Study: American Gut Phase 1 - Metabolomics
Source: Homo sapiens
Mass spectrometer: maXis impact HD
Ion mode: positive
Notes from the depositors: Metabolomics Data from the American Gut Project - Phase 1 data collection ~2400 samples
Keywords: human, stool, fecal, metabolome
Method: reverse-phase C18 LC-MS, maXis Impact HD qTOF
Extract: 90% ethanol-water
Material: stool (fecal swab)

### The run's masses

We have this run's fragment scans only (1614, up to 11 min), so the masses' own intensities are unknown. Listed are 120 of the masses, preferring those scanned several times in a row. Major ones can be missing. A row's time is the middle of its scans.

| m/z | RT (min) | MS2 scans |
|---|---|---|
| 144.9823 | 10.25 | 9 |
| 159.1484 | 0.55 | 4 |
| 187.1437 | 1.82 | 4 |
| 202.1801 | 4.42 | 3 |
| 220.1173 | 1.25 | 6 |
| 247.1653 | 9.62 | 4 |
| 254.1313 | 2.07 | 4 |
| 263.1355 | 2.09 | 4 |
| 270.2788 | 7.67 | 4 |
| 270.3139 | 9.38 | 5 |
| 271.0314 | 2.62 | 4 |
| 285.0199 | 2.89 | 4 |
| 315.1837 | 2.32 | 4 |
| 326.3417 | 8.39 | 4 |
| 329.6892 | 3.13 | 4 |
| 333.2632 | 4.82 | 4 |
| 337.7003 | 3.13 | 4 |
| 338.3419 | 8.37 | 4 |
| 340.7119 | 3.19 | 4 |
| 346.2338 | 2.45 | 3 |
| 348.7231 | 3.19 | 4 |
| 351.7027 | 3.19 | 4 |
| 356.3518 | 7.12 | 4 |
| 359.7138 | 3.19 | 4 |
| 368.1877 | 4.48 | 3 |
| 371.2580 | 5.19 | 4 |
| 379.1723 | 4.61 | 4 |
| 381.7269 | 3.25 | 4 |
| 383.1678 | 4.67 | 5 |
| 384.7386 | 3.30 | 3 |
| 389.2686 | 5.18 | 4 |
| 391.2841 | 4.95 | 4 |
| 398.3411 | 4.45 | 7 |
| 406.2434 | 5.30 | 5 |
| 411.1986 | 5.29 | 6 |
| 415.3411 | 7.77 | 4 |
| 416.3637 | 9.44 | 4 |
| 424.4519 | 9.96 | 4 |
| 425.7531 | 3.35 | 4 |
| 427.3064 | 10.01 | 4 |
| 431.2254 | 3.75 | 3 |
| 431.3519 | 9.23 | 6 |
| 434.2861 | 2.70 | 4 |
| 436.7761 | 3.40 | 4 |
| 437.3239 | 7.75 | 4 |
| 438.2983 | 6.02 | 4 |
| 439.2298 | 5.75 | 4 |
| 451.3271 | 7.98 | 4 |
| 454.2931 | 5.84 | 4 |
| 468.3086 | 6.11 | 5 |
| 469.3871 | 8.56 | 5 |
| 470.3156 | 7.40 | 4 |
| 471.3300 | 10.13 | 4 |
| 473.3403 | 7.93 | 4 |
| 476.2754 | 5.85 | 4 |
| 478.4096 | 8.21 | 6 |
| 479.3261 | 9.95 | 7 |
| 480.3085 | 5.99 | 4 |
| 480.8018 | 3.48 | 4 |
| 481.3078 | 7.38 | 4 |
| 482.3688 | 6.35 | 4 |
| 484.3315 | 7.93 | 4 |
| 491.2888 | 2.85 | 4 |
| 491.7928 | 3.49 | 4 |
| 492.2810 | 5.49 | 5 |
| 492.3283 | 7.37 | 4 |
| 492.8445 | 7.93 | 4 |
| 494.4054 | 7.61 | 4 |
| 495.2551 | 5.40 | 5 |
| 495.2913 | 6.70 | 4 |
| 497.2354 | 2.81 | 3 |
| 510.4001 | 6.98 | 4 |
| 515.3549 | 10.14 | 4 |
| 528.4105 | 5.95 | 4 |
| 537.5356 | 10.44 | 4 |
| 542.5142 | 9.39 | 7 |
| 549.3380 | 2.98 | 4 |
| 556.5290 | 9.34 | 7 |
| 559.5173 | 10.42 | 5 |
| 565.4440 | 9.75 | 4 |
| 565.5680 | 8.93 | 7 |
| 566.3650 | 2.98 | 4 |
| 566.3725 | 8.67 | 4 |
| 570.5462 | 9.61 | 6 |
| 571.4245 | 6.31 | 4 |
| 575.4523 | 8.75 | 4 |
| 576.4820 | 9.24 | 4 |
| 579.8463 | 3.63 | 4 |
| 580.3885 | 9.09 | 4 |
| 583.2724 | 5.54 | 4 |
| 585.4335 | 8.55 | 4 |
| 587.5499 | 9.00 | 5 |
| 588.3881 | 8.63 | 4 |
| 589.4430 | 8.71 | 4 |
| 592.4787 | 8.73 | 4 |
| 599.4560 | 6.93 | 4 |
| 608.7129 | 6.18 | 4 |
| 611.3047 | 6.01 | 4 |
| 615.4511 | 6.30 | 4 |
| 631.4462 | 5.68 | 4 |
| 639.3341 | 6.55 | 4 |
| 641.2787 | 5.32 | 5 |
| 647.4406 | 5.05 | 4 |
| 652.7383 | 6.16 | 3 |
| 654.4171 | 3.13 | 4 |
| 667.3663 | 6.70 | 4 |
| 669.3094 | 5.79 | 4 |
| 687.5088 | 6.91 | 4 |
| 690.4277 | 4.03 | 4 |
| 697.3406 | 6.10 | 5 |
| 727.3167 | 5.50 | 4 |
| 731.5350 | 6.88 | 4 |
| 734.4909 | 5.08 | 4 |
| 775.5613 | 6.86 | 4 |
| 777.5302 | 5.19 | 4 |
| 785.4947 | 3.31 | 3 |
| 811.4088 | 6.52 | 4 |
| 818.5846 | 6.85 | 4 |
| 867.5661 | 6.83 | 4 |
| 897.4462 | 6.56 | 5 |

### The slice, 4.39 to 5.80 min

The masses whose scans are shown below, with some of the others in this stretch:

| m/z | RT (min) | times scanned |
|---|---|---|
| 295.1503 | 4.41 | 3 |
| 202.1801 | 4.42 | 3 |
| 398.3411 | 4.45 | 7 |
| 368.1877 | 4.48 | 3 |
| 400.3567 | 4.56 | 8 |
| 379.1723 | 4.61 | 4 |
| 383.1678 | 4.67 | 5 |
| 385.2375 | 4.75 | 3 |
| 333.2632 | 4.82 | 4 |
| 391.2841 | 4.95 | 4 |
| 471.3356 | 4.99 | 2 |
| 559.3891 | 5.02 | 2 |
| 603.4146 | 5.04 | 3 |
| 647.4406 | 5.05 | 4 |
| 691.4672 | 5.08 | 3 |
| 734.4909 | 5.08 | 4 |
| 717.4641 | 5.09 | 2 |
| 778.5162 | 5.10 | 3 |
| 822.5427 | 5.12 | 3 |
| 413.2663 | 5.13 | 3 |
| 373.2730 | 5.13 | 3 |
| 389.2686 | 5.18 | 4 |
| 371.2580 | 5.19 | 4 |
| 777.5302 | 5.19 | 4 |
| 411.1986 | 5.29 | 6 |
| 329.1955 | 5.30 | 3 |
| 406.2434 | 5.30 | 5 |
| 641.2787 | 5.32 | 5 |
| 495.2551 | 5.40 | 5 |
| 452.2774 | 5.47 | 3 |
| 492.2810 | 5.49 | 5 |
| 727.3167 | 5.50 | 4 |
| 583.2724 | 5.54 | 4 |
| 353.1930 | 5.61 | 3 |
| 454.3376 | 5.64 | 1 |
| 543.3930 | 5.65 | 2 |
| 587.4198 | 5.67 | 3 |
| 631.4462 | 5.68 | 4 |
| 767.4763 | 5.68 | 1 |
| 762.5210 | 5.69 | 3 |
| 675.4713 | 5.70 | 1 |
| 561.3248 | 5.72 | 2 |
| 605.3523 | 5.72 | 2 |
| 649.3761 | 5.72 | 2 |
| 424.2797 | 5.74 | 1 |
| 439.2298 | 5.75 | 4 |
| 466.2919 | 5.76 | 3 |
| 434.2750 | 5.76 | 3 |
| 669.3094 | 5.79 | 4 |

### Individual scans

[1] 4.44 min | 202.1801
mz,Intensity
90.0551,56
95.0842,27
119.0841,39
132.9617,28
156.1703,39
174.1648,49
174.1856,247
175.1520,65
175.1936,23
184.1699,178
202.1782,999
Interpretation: Tentative formulas, best first: C11H24NO2+ 0.89. The first would be C11H23NO2 as [M+H]+. If C11H24NO2+: peaks explained: 184.1699 C11H22NO+, 174.1856 C10H24NO+, 90.0551 C3H8NO2+. Losses from the precursor: H2O to 184.1699, CO to 174.1856.

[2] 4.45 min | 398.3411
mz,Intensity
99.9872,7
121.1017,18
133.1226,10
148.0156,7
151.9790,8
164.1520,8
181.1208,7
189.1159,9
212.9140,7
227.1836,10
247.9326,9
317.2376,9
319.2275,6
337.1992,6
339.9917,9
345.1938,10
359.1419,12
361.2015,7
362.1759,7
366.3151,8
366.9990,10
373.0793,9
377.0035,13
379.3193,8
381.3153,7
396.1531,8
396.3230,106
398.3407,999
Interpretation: The ion is C27H44NO+. A better scan would help confirm this.

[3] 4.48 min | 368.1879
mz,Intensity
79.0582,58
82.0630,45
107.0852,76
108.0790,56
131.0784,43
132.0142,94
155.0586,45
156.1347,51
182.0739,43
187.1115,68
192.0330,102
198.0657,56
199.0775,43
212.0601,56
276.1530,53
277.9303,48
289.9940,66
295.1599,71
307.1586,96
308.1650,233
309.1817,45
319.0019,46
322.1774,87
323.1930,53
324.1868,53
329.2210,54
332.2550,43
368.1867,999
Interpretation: Ion formula probably C19H30NO4S+. A better scan would help confirm this.

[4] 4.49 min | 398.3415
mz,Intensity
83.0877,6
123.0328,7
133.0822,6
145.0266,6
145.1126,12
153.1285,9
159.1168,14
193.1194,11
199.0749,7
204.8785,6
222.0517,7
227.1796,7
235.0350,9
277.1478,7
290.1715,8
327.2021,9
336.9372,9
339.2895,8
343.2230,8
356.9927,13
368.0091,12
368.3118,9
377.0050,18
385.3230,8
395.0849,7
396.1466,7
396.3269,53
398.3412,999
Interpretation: Ion formula probably C27H44NO+.

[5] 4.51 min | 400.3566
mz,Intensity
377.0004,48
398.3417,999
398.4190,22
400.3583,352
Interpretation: The ion is C27H46NO+. A better scan would help confirm this.

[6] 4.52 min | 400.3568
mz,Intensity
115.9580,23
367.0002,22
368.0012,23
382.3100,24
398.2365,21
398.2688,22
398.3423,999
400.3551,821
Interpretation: The ion is C27H46NO+. A better scan would help confirm this.

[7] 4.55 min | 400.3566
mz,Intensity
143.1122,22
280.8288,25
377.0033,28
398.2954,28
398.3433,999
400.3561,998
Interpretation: The ion is C27H46NO+. A better scan would help confirm this.

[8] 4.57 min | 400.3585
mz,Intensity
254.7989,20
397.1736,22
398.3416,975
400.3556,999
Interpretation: The ion is C27H46NO+. A better scan would help confirm this.

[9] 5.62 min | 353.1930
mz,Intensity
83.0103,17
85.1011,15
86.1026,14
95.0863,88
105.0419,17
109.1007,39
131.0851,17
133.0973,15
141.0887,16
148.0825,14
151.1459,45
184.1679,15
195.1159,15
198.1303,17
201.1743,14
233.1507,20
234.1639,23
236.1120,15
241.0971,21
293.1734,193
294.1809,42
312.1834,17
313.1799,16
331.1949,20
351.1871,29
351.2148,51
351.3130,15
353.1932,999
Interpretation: Ion formula probably C17H30NaO6+.
Annotated peaks:
83.0103 = C2H4NaO2+
85.1011 = C6H13+
95.0863 = C7H11+
109.1007 = C8H13+
131.0851 = C10H11+
141.0887 = C6H14NaO2+
195.1159 = C15H15+
233.1507 = C13H22NaO2+
353.1932 = C17H30NaO6+ (precursor)

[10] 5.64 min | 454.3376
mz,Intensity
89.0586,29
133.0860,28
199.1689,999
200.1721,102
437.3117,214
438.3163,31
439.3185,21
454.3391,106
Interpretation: Likely CCCCCCCCCC(=O)OCCOCCOCCOCCOCCOCCO (C22H44O8, [M+NH4]+). Class: Fatty Acyls.
Annotated peaks:
199.1689 = C12H23O2+ from *CCOC(=O)CCCCCCCCC
437.3117 = C22H45O8+
454.3391 = C22H48NO8+ (precursor)
Candidates for C22H44O8 [M+NH4]+, with the chance of each:
CCCCCCCCCC(=O)OCCOCCOCCOCCOCCOCCO (0.77)
none of these (0.23)

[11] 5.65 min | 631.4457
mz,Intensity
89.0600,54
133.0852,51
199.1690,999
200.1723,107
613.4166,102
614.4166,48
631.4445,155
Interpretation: Tentative formulas, best first: C35H59N4O6+ 0.11. Small ions: 89.0600 C4H9O2+.

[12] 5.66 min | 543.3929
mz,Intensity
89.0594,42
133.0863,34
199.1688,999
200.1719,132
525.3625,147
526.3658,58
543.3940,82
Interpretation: Tentatively 2-Nonylquinolin-4(1h)-One, CCCCCCCCCc1cc(=O)c2ccccc2[nH]1 or a related isomer (C18H25NO, [2M+H]+). Another ion of the same compound would help confirm this.
Annotated peaks:
199.1688 = C12H23O2+
543.3940 = C36H51N2O2+ (precursor)

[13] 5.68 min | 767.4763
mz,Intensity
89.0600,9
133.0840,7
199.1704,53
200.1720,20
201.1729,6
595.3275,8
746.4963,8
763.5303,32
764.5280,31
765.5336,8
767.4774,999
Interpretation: Ion formula probably C36H72NaO15+. A better scan would help confirm this.

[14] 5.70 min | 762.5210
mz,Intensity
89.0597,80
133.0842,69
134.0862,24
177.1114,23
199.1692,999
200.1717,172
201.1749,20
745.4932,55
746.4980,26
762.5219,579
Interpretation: Likely CCCCCCCCCC(=O)OCCOCCOCCOCCOCCOCCOCCOCCOCCOCCOCCOCCOCCO (C36H72O15, [M+NH4]+). Class: Fatty Acyls.
Annotated peaks:
89.0597 = C4H9O2+ from *CCOCCO
199.1692 = C12H23O2+ from *CCOC(=O)CCCCCCCCC
745.4932 = C36H73O15+
762.5219 = C36H76NO15+ (precursor)
Candidates for C36H72O15 [M+NH4]+, with the chance of each:
CCCCCCCCCC(=O)OCCOCCOCCOCCOCCOCCOCCOCCOCCOCCOCCOCCOCCO (0.73)
none of these (0.27)

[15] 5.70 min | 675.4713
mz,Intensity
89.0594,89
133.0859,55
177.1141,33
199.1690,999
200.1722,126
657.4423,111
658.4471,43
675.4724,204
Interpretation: Tentatively CCCCCCCCCC(=O)OCCOCCOCCOCCOCCOCCOCCOCCOCCOCCOCCO (C32H64O13, [M+NH4]+). What was isolated is the M+1 isotope of that ion.

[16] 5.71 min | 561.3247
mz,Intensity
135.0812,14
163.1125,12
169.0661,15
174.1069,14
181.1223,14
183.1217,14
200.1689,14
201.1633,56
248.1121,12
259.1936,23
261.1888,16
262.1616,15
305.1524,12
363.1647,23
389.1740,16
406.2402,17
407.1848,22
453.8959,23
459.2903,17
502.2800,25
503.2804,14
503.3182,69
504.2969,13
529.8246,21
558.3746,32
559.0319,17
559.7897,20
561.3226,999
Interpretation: The ion is C26H50NaO11+. A better scan would help confirm this.

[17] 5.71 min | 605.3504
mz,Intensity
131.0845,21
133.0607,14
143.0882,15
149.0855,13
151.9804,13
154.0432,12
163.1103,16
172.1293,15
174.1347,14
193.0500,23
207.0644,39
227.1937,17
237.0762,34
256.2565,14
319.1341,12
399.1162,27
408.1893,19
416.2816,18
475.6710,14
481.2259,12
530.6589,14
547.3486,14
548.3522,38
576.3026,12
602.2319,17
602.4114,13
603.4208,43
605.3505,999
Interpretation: Ion formula probably C28H54NaO12+. A better scan would help confirm this.

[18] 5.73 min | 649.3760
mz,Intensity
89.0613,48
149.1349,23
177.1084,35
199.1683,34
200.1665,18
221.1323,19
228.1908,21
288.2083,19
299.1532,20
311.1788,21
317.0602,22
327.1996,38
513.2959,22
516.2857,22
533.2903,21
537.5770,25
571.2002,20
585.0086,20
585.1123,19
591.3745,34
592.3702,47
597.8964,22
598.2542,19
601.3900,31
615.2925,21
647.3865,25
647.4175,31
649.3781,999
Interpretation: Ion formula probably C30H58NaO13+. A better scan would help confirm this.

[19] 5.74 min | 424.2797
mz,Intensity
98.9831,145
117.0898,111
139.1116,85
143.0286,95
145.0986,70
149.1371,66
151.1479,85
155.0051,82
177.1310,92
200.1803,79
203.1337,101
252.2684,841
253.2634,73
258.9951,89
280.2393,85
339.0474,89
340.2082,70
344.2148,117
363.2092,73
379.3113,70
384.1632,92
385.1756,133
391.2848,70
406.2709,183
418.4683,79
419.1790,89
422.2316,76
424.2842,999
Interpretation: A weak lead: LPE O-15:1, C20H42NO6P, [M+H]+. A better scan would help confirm this.
Annotated peaks:
98.9831 = H4O4P+
117.0898 = C6H13O2+
139.1116 = C9H15O+
151.1479 = C11H19+
252.2684 = C17H34N+
406.2709 = C20H41NO5P+
424.2842 = C20H43NO6P+ (precursor)

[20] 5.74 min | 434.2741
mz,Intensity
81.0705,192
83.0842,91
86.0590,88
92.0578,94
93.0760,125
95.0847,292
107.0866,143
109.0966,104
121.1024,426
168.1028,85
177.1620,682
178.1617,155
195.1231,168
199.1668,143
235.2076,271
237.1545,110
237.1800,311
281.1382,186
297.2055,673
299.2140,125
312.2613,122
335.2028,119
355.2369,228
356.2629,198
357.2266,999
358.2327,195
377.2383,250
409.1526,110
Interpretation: The ion is C21H40NO8+. A better scan would help confirm this.

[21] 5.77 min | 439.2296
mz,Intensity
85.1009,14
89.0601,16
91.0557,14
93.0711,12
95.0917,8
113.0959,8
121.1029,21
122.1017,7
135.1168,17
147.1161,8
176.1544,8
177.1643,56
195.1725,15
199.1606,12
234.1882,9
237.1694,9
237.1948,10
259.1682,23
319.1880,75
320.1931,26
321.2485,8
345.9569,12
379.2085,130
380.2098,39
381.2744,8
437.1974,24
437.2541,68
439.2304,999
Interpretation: Ion formula probably C21H36NaO8+.
Annotated peaks:
85.1009 = C6H13+
89.0601 = C4H9O2+
113.0959 = C7H13O+
135.1168 = C10H15+
147.1161 = C11H15+
177.1643 = C13H21+
195.1725 = C11H24NaO+
237.1694 = C11H25O5+
379.2085 = C19H32NaO6+
439.2304 = C21H36NaO8+ (precursor)

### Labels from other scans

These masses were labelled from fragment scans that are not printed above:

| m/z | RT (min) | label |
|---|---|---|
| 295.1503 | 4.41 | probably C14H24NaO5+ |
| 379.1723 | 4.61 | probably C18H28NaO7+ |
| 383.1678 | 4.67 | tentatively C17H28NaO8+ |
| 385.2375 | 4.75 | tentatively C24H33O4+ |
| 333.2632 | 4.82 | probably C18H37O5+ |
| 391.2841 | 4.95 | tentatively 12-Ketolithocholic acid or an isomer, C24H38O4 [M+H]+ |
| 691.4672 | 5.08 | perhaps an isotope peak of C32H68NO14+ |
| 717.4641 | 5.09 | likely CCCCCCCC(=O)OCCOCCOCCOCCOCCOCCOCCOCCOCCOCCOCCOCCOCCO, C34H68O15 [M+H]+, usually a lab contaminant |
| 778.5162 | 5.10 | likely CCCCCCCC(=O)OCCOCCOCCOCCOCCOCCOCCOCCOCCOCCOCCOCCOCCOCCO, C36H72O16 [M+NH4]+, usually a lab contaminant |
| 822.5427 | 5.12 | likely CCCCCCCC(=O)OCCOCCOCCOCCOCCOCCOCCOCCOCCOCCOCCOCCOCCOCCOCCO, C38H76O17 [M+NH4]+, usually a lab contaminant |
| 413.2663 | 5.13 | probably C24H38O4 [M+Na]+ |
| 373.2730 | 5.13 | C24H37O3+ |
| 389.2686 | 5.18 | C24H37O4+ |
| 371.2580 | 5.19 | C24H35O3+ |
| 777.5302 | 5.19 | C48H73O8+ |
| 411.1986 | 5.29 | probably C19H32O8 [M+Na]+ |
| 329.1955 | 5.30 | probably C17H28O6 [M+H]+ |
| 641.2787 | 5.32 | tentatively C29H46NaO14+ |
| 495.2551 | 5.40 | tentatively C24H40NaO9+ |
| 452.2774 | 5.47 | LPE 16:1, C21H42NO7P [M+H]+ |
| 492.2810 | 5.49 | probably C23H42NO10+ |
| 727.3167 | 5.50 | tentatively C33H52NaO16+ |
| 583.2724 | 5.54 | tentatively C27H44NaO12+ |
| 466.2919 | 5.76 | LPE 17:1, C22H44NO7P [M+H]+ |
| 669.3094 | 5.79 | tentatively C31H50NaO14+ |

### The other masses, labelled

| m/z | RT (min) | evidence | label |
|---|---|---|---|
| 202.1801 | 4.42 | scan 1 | unlabelled |
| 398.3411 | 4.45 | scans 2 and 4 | probably C27H44NO+ |
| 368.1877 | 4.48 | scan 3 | tentatively C19H30NO4S+ |
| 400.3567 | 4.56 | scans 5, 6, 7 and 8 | probably C27H46NO+ |
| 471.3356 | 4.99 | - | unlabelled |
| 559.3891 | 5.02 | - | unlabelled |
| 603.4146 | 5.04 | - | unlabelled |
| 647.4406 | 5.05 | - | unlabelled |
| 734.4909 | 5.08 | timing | probably [M+NH4]+ of the molecule that gives 717.4641 (C34H68O15), usually a lab contaminant |
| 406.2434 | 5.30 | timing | probably [M+NH4]+ of the molecule that gives 411.1986 (C19H32O8) |
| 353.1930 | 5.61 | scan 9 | tentatively C17H30NaO6+ |
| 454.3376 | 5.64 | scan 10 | likely CCCCCCCCCC(=O)OCCOCCOCCOCCOCCOCCO, C22H44O8 [M+NH4]+, usually a lab contaminant |
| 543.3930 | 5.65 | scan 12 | tentatively 2-Nonylquinolin-4(1h)-One or an isomer, C18H25NO [2M+H]+ |
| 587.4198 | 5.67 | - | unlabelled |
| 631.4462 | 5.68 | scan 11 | unlabelled |
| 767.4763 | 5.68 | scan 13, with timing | probably [M+Na]+ of the molecule that gives 762.5210 (C36H72O15), usually a lab contaminant |
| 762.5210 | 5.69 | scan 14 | likely CCCCCCCCCC(=O)OCCOCCOCCOCCOCCOCCOCCOCCOCCOCCOCCOCCOCCO, C36H72O15 [M+NH4]+, usually a lab contaminant |
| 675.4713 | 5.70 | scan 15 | perhaps an isotope peak of C32H68NO13+ |
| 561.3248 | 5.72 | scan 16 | probably C26H50NaO11+ |
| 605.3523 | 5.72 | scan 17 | tentatively C28H54NaO12+ |
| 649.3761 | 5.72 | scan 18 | tentatively C30H58NaO13+ |
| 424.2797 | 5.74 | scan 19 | tentatively LPE O-15:1, C20H42NO6P [M+H]+ |
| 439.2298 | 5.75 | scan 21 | tentatively C21H36NaO8+ |
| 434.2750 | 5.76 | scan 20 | probably C21H40NO8+ |

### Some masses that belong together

- At 5.09 min, 2 masses probably come from one molecule, likely CCCCCCCC(=O)OCCOCCOCCOCCOCCOCCOCCOCCOCCOCCOCCOCCOCCO (C34H68O15), usually a lab contaminant: 717.4641 [M+H]+ and 734.4909 [M+NH4]+.
- At 5.29 min, 2 masses probably come from one molecule, C19H32O8: 411.1986 [M+Na]+ and 406.2434 [M+NH4]+.
- At 5.69 min, 2 masses probably come from one molecule, likely CCCCCCCCCC(=O)OCCOCCOCCOCCOCCOCCOCCOCCOCCOCCOCCOCCOCCO (C36H72O15), usually a lab contaminant: 762.5210 [M+NH4]+ and 767.4763 [M+Na]+.